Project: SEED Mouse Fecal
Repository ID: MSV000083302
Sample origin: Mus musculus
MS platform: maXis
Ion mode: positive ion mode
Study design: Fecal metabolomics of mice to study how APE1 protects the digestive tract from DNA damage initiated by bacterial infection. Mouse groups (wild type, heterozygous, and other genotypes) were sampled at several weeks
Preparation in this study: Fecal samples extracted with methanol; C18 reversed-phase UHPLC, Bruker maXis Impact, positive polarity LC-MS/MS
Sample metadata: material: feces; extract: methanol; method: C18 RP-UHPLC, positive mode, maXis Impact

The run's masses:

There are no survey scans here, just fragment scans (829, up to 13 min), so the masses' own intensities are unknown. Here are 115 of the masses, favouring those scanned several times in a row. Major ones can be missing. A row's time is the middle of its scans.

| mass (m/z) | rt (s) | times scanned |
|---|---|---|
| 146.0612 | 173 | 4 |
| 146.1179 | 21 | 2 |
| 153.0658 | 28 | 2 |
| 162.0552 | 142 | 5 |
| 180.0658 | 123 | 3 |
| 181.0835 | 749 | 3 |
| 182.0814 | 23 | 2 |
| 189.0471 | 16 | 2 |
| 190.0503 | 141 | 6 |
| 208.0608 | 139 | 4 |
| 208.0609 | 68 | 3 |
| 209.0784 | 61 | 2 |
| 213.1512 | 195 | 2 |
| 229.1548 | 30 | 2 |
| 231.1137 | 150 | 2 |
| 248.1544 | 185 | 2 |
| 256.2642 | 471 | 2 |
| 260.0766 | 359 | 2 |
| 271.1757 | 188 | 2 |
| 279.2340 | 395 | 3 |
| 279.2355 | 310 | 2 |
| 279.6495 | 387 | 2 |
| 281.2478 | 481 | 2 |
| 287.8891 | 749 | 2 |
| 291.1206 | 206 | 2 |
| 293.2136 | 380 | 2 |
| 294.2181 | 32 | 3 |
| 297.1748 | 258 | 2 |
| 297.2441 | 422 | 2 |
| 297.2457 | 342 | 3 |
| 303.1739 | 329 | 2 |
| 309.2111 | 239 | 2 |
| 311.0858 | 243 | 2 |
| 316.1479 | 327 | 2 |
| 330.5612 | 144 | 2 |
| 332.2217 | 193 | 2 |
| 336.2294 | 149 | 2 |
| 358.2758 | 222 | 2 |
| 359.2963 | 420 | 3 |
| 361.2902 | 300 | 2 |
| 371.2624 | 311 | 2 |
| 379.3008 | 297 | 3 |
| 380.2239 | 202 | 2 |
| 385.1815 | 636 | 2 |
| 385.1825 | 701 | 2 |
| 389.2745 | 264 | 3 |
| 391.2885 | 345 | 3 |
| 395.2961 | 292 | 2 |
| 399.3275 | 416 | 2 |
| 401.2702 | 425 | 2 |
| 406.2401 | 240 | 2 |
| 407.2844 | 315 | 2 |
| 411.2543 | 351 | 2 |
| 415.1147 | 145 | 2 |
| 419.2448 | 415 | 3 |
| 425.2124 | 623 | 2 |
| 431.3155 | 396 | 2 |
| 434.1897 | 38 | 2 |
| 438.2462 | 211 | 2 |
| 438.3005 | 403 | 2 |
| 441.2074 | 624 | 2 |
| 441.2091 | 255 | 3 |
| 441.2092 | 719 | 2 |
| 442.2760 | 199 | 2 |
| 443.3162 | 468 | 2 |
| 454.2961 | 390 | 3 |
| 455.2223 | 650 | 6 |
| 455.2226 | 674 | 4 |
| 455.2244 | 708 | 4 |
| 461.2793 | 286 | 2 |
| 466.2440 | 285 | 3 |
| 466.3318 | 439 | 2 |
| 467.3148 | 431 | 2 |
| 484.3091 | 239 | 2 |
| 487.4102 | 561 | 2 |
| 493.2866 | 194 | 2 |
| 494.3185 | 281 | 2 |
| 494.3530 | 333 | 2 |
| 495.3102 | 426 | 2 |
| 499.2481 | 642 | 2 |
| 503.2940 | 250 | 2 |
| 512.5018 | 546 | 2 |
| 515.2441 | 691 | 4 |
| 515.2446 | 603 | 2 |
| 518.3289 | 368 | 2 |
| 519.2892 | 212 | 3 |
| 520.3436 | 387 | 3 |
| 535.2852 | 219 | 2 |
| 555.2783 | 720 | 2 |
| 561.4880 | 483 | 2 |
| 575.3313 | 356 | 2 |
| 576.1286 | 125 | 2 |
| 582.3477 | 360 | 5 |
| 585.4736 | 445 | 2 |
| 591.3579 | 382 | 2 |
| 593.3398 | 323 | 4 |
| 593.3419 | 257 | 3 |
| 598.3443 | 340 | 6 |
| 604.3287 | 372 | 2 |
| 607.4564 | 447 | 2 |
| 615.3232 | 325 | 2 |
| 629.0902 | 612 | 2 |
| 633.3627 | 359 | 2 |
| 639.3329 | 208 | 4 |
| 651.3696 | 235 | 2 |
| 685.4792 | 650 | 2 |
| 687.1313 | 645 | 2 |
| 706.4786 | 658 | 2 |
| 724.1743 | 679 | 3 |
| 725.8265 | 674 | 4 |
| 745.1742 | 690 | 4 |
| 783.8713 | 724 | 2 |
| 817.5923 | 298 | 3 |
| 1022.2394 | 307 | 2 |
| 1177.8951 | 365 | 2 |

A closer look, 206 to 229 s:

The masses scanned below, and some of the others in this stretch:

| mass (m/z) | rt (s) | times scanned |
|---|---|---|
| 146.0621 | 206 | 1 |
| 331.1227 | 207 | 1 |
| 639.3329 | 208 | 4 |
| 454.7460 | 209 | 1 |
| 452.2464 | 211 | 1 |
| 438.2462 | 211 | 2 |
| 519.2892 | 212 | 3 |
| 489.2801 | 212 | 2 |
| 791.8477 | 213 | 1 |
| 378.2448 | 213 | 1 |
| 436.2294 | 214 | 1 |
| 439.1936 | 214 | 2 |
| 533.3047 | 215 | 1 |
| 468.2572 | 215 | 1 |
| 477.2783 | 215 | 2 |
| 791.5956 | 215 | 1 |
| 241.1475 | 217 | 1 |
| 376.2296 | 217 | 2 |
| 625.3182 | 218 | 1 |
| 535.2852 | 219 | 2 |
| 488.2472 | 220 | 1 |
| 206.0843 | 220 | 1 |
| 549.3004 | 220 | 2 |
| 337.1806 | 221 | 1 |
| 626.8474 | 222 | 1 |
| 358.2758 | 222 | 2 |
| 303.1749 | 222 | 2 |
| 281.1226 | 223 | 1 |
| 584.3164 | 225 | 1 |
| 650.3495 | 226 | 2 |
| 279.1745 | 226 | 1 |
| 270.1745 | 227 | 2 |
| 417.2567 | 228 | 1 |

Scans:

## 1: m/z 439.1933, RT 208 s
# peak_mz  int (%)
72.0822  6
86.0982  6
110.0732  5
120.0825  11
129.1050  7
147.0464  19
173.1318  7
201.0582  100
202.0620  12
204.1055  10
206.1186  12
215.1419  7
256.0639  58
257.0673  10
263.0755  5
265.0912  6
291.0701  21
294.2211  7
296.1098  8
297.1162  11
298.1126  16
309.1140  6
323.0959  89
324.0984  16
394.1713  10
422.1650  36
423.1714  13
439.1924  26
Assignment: C24H27N2O6+; most likely C24H26N2O6 as [M+H]+. No structure assigned. Confidence 0.84.
Peak assignments: 72.0822: C4H10N+; 86.0982: C5H12N+; 120.0825: C8H10N+; 147.0464: C9H7O2+; 173.1318: C13H17+; 206.1186: C12H16NO2+; 256.0639: C14H10NO4+; 296.1098: C21H14NO+; 309.1140: C19H17O4+; 394.1713: C23H24NO5+ (CH3NO lost); 422.1650: C24H24NO6+ (NH3 lost); 439.1924: C24H27N2O6+ (precursor)

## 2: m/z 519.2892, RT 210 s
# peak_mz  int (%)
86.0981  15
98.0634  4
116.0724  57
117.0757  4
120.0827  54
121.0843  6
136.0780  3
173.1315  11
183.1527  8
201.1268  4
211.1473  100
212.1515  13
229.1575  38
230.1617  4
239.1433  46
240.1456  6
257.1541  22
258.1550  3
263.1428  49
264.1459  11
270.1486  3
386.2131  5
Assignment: C26H39N4O7+; most likely C26H38N4O7 as [M+H]+. No structure assigned. This scan alone may not settle the call. Confidence 0.78.
Peak assignments: 86.0981: C5H12N+; 116.0724: C5H10NO2+; 120.0827: C8H10N+; 173.1315: C13H17+; 239.1433: C17H19O+; 257.1541: C17H21O2+

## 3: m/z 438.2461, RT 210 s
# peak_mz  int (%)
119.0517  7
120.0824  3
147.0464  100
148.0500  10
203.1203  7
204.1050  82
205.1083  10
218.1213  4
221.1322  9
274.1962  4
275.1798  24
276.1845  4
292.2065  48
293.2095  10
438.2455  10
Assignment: [M+H]+ of C25H31N3O4; best candidate, uncertain: Dicoumaroyl Spermidine, O=C(C=Cc1ccc(O)cc1)NCCCCNCCCNC(=O)C=Cc1ccc(O)cc1. Confidence 0.51.
Peak assignments: 147.0464: C9H7O2+; 203.1203: C12H15N2O+; 204.1050: C12H14NO2+; 221.1322: C17H17+; 438.2455: C25H32N3O4+ (precursor)
Chance of each structure for C25H31N3O4 [M+H]+: Dicoumaroyl Spermidine, O=C(C=Cc1ccc(O)cc1)NCCCCNCCCNC(=O)C=Cc1ccc(O)cc1 (0.51); O=C1CC(c2ccc(O)cc2)NCCCN(C(=O)C=Cc2ccc(O)cc2)CCCCN1 (0.09); O=C1CC(c2ccc(O)cc2)NCCCCN(C(=O)C=Cc2ccc(O)cc2)CCCN1 (in silico) (0.03); not listed (0.37)

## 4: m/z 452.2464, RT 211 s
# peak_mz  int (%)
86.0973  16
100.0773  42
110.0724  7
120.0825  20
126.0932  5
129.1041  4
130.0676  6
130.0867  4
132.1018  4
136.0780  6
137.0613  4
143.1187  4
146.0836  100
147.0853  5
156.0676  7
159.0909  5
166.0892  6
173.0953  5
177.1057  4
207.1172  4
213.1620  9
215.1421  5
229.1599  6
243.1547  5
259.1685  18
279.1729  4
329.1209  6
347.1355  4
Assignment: C22H34N3O7+; most likely C22H33N3O7 as [M+H]+. No structure assigned. Confidence 0.82. Class: Carboxylic acids and derivatives.
Peak assignments: 86.0973: C5H12N+; 100.0773: C5H10NO+; 110.0724: C5H8N3+; 120.0825: C8H10N+; 126.0932: C7H12NO+; 129.1041: C6H13N2O+; 130.0676: C9H8N+; 130.0867: C6H12NO2+; 132.1018: C6H14NO2+; 136.0780: C8H10NO+; 137.0613: C8H9O2+; 143.1187: C7H15N2O+; 146.0836: C6H12NO3+; 156.0676: C7H10NO3+; 159.0909: C10H11N2+; 207.1172: C16H15+; 213.1620: C11H21N2O2+; 229.1599: C16H21O+

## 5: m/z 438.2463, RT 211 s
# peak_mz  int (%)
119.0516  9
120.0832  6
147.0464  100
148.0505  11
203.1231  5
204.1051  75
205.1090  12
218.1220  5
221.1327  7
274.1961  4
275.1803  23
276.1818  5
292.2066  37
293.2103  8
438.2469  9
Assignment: [M+H]+ of C25H31N3O4; best candidate, uncertain: Dicoumaroyl Spermidine, O=C(C=Cc1ccc(O)cc1)NCCCCNCCCNC(=O)C=Cc1ccc(O)cc1. Confidence 0.51.
Peak assignments: 120.0832: C8H10N+; 147.0464: C9H7O2+; 204.1051: C12H14NO2+; 221.1327: C17H17+; 275.1803: C21H23+
Chance of each structure for C25H31N3O4 [M+H]+: Dicoumaroyl Spermidine, O=C(C=Cc1ccc(O)cc1)NCCCCNCCCNC(=O)C=Cc1ccc(O)cc1 (0.51); O=C1CC(c2ccc(O)cc2)NCCCN(C(=O)C=Cc2ccc(O)cc2)CCCCN1 (0.09); O=C1CC(c2ccc(O)cc2)NCCCCN(C(=O)C=Cc2ccc(O)cc2)CCCN1 (in silico) (0.03); not listed (0.37)

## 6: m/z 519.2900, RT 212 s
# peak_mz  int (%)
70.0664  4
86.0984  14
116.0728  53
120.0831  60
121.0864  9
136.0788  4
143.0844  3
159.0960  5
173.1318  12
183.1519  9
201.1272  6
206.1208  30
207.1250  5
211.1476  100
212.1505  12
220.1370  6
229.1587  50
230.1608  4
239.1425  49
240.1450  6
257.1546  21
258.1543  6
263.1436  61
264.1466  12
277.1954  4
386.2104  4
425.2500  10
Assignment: C26H39N4O7+; most likely C26H38N4O7 as [M+H]+. No structure assigned. This scan alone may not settle the call. Confidence 0.78.
Peak assignments: 86.0984: C5H12N+; 116.0728: C5H10NO2+; 120.0831: C8H10N+; 173.1318: C13H17+; 183.1519: C10H19N2O+; 201.1272: C14H17O+; 206.1208: C12H16NO2+; 211.1476: C16H19+; 229.1587: C16H21O+; 257.1546: C17H21O2+; 263.1436: C19H19O+; 386.2104: C21H28N3O4+; 425.2500: C25H33N2O4+ (CH6N2O3 lost)

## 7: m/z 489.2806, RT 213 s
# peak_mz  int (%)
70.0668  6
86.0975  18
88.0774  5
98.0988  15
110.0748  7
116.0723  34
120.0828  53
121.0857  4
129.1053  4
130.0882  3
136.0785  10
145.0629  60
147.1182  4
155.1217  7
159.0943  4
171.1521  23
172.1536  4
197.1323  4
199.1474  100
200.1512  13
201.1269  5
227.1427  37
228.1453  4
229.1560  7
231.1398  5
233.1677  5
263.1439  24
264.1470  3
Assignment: By mass alone: 116.0723 C5H10NO2+, 86.0975 C5H12N+, 70.0668 C4H8N+. Possible markers: 86.0975 (leucine or isoleucine immonium).

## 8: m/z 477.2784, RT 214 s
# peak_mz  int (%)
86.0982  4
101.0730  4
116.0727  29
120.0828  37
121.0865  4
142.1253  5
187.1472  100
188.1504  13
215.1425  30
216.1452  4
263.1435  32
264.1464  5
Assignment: Ion formula probably C24H37N4O6+. This scan alone may not settle the call. Confidence 0.62.
Peak assignments: 86.0982: C5H12N+; 116.0727: C5H10NO2+; 120.0828: C8H10N+; 187.1472: C14H19+

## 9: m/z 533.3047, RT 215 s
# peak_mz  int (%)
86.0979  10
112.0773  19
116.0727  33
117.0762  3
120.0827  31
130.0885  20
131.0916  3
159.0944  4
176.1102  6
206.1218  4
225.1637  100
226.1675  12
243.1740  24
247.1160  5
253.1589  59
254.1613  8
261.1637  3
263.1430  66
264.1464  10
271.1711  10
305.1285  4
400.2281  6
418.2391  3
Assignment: C27H41N4O7+; most likely C27H40N4O7 as [M+H]+. No structure assigned. Confidence 0.92.
Peak assignments: 86.0979: C5H12N+; 112.0773: C6H10NO+; 116.0727: C5H10NO2+; 120.0827: C8H10N+; 130.0885: C6H12NO2+; 225.1637: C17H21+; 247.1160: C11H19O6+; 253.1589: C18H21O+; 271.1711: C18H23O2+; 305.1285: C14H17N4O4+

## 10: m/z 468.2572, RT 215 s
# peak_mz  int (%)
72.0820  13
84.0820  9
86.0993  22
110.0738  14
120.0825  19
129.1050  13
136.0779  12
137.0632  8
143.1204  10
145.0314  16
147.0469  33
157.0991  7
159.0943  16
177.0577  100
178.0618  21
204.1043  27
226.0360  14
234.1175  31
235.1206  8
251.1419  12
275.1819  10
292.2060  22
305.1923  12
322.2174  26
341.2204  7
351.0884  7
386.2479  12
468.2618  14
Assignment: [M+H]+ of C26H33N3O5; a weak lead is COc1cc(C=CC(=O)NCCCN(CCCCN)C(=O)C=Cc2ccc(O)cc2)ccc1O or something close to it. Confidence 0.51.
Peak assignments: 72.0820: C4H10N+; 84.0820: C5H10N+; 120.0825: C8H10N+; 136.0779: C8H10NO+; 143.1204: C7H15N2O+; 157.0991: C7H13N2O2+; 204.1043: C12H14NO2+; 275.1819: C21H23+; 305.1923: C22H25O+; 386.2479: C22H32N3O3+ (C4H2O2 lost)
Chance of each structure for C26H33N3O5 [M+H]+: COc1cc(C=CC(=O)NCCCN(CCCCN)C(=O)C=Cc2ccc(O)cc2)ccc1O (0.14); COc1cc(C=CC(=O)N(CCCCN)CCCNC(=O)C=Cc2ccc(O)cc2)ccc1O (0.09); COc1cc(C=CC(=O)NCCCNCCCCNC(=O)C=Cc2ccc(O)cc2)ccc1O (0.04); COc1cc(C=CC(=O)N(CCCN)CCCCNC(=O)C=Cc2ccc(O)cc2)ccc1O (0.03); COc1cc(C=CC(=O)NCCCCNCCCNC(=O)C=Cc2ccc(O)cc2)ccc1O (0.03); not listed (0.67)

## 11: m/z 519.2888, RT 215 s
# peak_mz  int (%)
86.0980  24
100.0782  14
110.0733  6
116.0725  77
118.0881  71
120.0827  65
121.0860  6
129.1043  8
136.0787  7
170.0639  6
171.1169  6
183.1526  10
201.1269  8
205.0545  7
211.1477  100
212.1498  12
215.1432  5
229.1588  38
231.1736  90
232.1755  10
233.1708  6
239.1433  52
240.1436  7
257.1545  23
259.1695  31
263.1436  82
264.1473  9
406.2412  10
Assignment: C26H39N4O7+; most likely C26H38N4O7 as [M+H]+. No structure assigned. This scan alone may not settle the call. Confidence 0.72.
Peak assignments: 86.0980: C5H12N+; 116.0725: C5H10NO2+; 118.0881: C5H12NO2+; 120.0827: C8H10N+; 129.1043: C6H13N2O+; 171.1169: C13H15+; 211.1477: C16H19+; 215.1432: C15H19O+; 229.1588: C16H21O+; 239.1433: C17H19O+; 240.1436: C9H22NO6+; 257.1545: C17H21O2+; 259.1695: C17H23O2+; 263.1436: C19H19O+

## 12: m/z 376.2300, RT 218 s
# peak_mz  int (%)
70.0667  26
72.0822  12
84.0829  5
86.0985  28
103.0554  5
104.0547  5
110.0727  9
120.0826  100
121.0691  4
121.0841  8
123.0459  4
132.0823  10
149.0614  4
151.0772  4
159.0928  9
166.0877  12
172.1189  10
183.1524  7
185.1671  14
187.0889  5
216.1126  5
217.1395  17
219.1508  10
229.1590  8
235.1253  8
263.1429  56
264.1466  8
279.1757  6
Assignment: C20H30N3O4+; most likely C20H29N3O4 as [M+H]+. No structure assigned. Confidence 0.72.
Peak assignments: 70.0667: C4H8N+; 72.0822: C4H10N+; 84.0829: C5H10N+; 86.0985: C5H12N+; 103.0554: C8H7+; 110.0727: C5H8N3+; 120.0826: C8H10N+; 123.0459: C7H7O2+; 132.0823: C9H10N+; 149.0614: C9H9O2+; 151.0772: C9H11O2+; 159.0928: C10H11N2+; 166.0877: C9H12NO2+; 185.1671: C10H21N2O+; 187.0889: C11H11N2O+; 216.1126: C12H14N3O+; 219.1508: C13H19N2O+; 229.1590: C16H21O+

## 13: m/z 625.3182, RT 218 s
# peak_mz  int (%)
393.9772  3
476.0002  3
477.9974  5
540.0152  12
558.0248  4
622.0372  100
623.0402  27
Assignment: Ion formula probably C29H45N4O11+. This scan alone may not settle the call. Much of the strong signal is not assigned to this ion.

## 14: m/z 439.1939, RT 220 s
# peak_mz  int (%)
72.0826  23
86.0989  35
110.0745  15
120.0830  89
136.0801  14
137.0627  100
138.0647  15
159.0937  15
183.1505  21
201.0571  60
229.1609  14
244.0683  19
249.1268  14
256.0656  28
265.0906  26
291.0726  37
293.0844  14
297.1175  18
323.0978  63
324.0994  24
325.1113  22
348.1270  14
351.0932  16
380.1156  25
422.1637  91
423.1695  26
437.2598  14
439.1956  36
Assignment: Ion formula probably C24H27N2O6+. This scan alone may not settle the call. Confidence 0.61.
Peak assignments: 72.0826: C4H10N+; 120.0830: C8H10N+; 159.0937: C10H11N2+; 183.1505: C10H19N2O+; 201.0571: C12H9O3+; 229.1609: C16H21O+; 348.1270: C21H18NO4+ (C3H9NO2 lost); 380.1156: C21H18NO6+ (C3H9N lost); 422.1637: C24H24NO6+ (NH3 lost)

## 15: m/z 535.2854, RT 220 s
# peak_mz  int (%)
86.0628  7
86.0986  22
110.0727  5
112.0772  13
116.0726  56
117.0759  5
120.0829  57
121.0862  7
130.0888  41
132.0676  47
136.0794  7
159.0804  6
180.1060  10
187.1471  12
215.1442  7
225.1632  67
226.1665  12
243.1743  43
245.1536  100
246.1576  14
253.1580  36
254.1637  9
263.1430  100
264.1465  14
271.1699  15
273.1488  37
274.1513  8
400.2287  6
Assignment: Ion formula probably C26H39N4O8+. This scan alone may not settle the call. Confidence 0.73.
Peak assignments: 86.0986: C5H12N+; 110.0727: C5H8N3+; 112.0772: C6H10NO+; 116.0726: C5H10NO2+; 120.0829: C8H10N+; 132.0676: C5H10NO3+; 159.0804: C11H11O+; 215.1442: C15H19O+; 243.1743: C17H23O+; 271.1699: C18H23O2+

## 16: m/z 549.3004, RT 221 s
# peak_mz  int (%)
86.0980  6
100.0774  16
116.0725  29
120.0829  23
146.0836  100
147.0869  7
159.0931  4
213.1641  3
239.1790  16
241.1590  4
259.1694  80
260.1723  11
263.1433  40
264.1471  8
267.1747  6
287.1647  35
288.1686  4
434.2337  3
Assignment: By mass alone: 116.0725 C5H10NO2+, 86.0980 C5H12N+.

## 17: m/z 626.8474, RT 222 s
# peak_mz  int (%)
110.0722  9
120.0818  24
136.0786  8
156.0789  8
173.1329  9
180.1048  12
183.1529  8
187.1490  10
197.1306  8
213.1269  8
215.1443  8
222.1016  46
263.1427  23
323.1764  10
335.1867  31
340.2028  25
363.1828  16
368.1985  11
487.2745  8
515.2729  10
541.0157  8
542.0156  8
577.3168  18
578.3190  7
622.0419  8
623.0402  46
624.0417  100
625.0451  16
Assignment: Unknown.

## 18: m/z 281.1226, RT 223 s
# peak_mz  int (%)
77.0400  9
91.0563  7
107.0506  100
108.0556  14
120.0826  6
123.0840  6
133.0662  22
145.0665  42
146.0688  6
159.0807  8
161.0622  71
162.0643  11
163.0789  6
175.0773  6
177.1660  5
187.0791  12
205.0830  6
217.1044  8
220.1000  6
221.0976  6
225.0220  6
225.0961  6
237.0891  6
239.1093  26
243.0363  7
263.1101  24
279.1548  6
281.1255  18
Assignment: Ion formula C18H17O3+; adduct and structure open. Confidence 1.00.
Peak assignments: 77.0400: C6H5+; 91.0563: C7H7+; 107.0506: C7H7O+; 133.0662: C9H9O+; 145.0665: C10H9O+; 159.0807: C11H11O+; 161.0622: C10H9O2+; 175.0773: C11H11O2+; 217.1044: C17H13+ (CH2O2 + H2O lost); 221.0976: C16H13O+ (C2H4O2 lost); 239.1093: C16H15O2+ (C2H2O lost); 263.1101: C18H15O2+ (H2O lost)
Chance of each structure for C18H16O3 [M+H]+: CC1c2cc(C=CC=O)ccc2OC1c1ccc(O)cc1 (0.39); Oc1ccc(C2Oc3ccc(O)cc3C3=CCCC32)cc1 (0.05); not listed (0.56)

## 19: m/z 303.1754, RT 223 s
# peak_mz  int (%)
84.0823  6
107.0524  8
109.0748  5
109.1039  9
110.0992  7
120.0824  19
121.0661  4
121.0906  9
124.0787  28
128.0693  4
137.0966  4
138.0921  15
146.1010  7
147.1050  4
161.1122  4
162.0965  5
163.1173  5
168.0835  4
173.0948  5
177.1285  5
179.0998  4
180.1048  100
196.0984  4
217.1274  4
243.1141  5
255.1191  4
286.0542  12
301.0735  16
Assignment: Ion formula probably C17H23N2O3+. This scan alone may not settle the call. Confidence 0.72.
Peak assignments: 84.0823: C5H10N+; 109.0748: C6H9N2+; 120.0824: C8H10N+; 137.0966: C9H13O+; 138.0921: C8H12NO+; 173.0948: C7H13N2O3+; 177.1285: C12H17O+; 180.1048: C10H14NO2+; 196.0984: C10H14NO3+; 243.1141: C14H15N2O2+ (C3H8O lost)

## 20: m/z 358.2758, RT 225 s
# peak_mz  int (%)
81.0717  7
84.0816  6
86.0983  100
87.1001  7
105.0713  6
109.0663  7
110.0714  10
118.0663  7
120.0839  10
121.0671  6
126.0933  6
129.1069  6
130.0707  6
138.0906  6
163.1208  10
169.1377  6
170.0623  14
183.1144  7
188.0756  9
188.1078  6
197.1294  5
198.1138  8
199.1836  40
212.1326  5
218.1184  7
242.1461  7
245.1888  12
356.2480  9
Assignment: C18H36N3O4+; most likely C18H35N3O4 as [M+H]+. No structure assigned. This scan alone may not settle the call. Confidence 0.87.
Peak assignments: 81.0717: C6H9+; 84.0816: C5H10N+; 86.0983: C5H12N+; 105.0713: C8H9+; 109.0663: C7H9O+; 110.0714: C5H8N3+; 118.0663: C8H8N+; 121.0671: C8H9O+; 126.0933: C7H12NO+; 138.0906: C8H12NO+; 170.0623: C11H8NO+; 183.1144: C9H15N2O2+; 188.1078: C12H14NO+; 197.1294: C10H17N2O2+; 198.1138: C10H16NO3+; 199.1836: C11H23N2O+
Chance of each structure for C18H35N3O4 [M+H]+: Leu-leu-leu, CC(C)CC(N)C(=O)NC(CC(C)C)C(=O)NC(CC(C)C)C(=O)O (0.10); Leu-Leu-Ile, CCC(C)C(NC(=O)C(CC(C)C)NC(=O)C(N)CC(C)C)C(=O)O (0.03); Ile-Ile-Ile, CCC(C)C(N)C(=O)NC(C(=O)NC(C(=O)O)C(C)CC)C(C)CC (0.03); not listed (0.84)

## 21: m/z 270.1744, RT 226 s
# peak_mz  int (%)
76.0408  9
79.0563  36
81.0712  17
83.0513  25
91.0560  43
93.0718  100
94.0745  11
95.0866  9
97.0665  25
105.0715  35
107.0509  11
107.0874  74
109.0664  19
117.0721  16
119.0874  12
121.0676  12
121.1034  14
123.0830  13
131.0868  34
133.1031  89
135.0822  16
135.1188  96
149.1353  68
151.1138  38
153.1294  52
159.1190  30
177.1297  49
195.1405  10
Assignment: Ion formula C14H24NO4+; adduct and structure open. Confidence 0.99.
Peak assignments: 76.0408: C2H6NO2+; 79.0563: C6H7+; 81.0712: C6H9+; 83.0513: C5H7O+; 91.0560: C7H7+; 93.0718: C7H9+; 95.0866: C7H11+; 97.0665: C6H9O+; 105.0715: C8H9+; 107.0509: C7H7O+; 107.0874: C8H11+; 109.0664: C7H9O+; 117.0721: C9H9+; 119.0874: C9H11+; 121.1034: C9H13+; 131.0868: C10H11+; 133.1031: C10H13+; 135.0822: C9H11O+; 135.1188: C10H15+; 151.1138: C10H15O+; 153.1294: C10H17O+; 159.1190: C12H15+; 177.1297: C12H17O+ (C2H7NO3 lost); 195.1405: C12H19O2+ (C2H5NO2 lost)

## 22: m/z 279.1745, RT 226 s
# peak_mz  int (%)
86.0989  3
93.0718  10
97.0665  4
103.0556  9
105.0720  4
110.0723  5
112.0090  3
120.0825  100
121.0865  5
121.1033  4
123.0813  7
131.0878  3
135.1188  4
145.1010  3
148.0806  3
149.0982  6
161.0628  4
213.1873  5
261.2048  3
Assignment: C15H23N2O3+; most likely C15H22N2O3 as [M+H]+. No structure assigned. Confidence 0.93.
Peak assignments: 93.0718: C7H9+; 103.0556: C8H7+; 120.0825: C8H10N+; 121.1033: C9H13+; 123.0813: C8H11O+; 135.1188: C10H15+; 149.0982: C10H13O+
Chance of each structure for C15H22N2O3 [M+H]+: H-Phe-Leu-OH, CC(C)CC(NC(=O)C(N)Cc1ccccc1)C(=O)O (0.13); H-Ile-Phe, CCC(C)C(N)C(=O)NC(Cc1ccccc1)C(=O)O (0.04); Phenylalanylisoleucine, CCC(C)C(NC(=O)C(N)Cc1ccccc1)C(=O)O (0.04); not listed (0.79)

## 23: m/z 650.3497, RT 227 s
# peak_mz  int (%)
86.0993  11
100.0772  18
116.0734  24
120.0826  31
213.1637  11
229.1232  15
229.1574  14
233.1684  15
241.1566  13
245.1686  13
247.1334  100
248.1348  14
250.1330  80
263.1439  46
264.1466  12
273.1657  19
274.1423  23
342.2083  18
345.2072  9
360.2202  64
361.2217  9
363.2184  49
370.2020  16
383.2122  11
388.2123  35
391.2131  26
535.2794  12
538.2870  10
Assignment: Ion formula probably C31H48N5O10+. This scan alone may not settle the call. Confidence 0.50.
Peak assignments: 100.0772: C5H10NO+; 120.0826: C8H10N+; 213.1637: C16H21+; 229.1232: C15H17O2+; 233.1684: C14H21N2O+; 241.1566: C12H21N2O3+; 245.1686: C15H21N2O+; 247.1334: C15H19O3+; 263.1439: C19H19O+; 273.1657: C21H21+; 342.2083: C21H28NO3+; 360.2202: C21H30NO4+; 535.2794: C26H39N4O8+; 538.2870: C25H40N5O8+

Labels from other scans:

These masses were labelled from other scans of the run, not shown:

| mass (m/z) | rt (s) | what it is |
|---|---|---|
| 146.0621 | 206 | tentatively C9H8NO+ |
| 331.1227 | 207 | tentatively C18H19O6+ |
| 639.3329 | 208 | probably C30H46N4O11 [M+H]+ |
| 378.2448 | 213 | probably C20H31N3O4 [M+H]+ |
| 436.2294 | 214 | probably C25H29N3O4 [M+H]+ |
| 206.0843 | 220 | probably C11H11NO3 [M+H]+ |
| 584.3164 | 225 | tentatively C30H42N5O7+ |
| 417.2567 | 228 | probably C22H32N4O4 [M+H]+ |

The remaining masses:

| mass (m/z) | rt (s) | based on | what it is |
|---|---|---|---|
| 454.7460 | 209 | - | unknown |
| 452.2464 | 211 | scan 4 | probably C22H33N3O7 [M+H]+ |
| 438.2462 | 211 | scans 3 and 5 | tentatively Dicoumaroyl Spermidine, C25H31N3O4 [M+H]+ |
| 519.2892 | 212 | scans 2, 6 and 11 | probably C26H38N4O7 [M+H]+ |
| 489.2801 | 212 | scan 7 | unknown |
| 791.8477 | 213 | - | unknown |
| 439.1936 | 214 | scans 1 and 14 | probably C24H26N2O6 [M+H]+ |
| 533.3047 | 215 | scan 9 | probably C27H40N4O7 [M+H]+ |
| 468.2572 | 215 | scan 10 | tentatively COc1cc(C=CC(=O)NCCCN(CCCCN)C(=O)C=Cc2ccc(O)cc2)ccc1O or an isomer, C26H33N3O5 [M+H]+ |
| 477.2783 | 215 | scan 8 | tentatively C24H37N4O6+ |
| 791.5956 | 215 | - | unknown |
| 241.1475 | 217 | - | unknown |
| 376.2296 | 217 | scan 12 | probably C20H29N3O4 [M+H]+ |
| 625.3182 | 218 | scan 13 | tentatively C29H45N4O11+ (the spectrum may be mixed) |
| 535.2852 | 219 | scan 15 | tentatively C26H39N4O8+ |
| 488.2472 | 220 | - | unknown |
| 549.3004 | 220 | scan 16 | unknown |
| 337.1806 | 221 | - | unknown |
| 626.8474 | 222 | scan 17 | unknown |
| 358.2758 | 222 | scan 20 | probably C18H35N3O4 [M+H]+ |
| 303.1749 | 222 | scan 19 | tentatively C17H23N2O3+ |
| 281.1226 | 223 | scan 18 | C18H17O3+ |
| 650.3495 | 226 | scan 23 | tentatively C31H48N5O10+ |
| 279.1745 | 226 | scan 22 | probably C15H22N2O3 [M+H]+ |
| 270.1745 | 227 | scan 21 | C14H24NO4+ |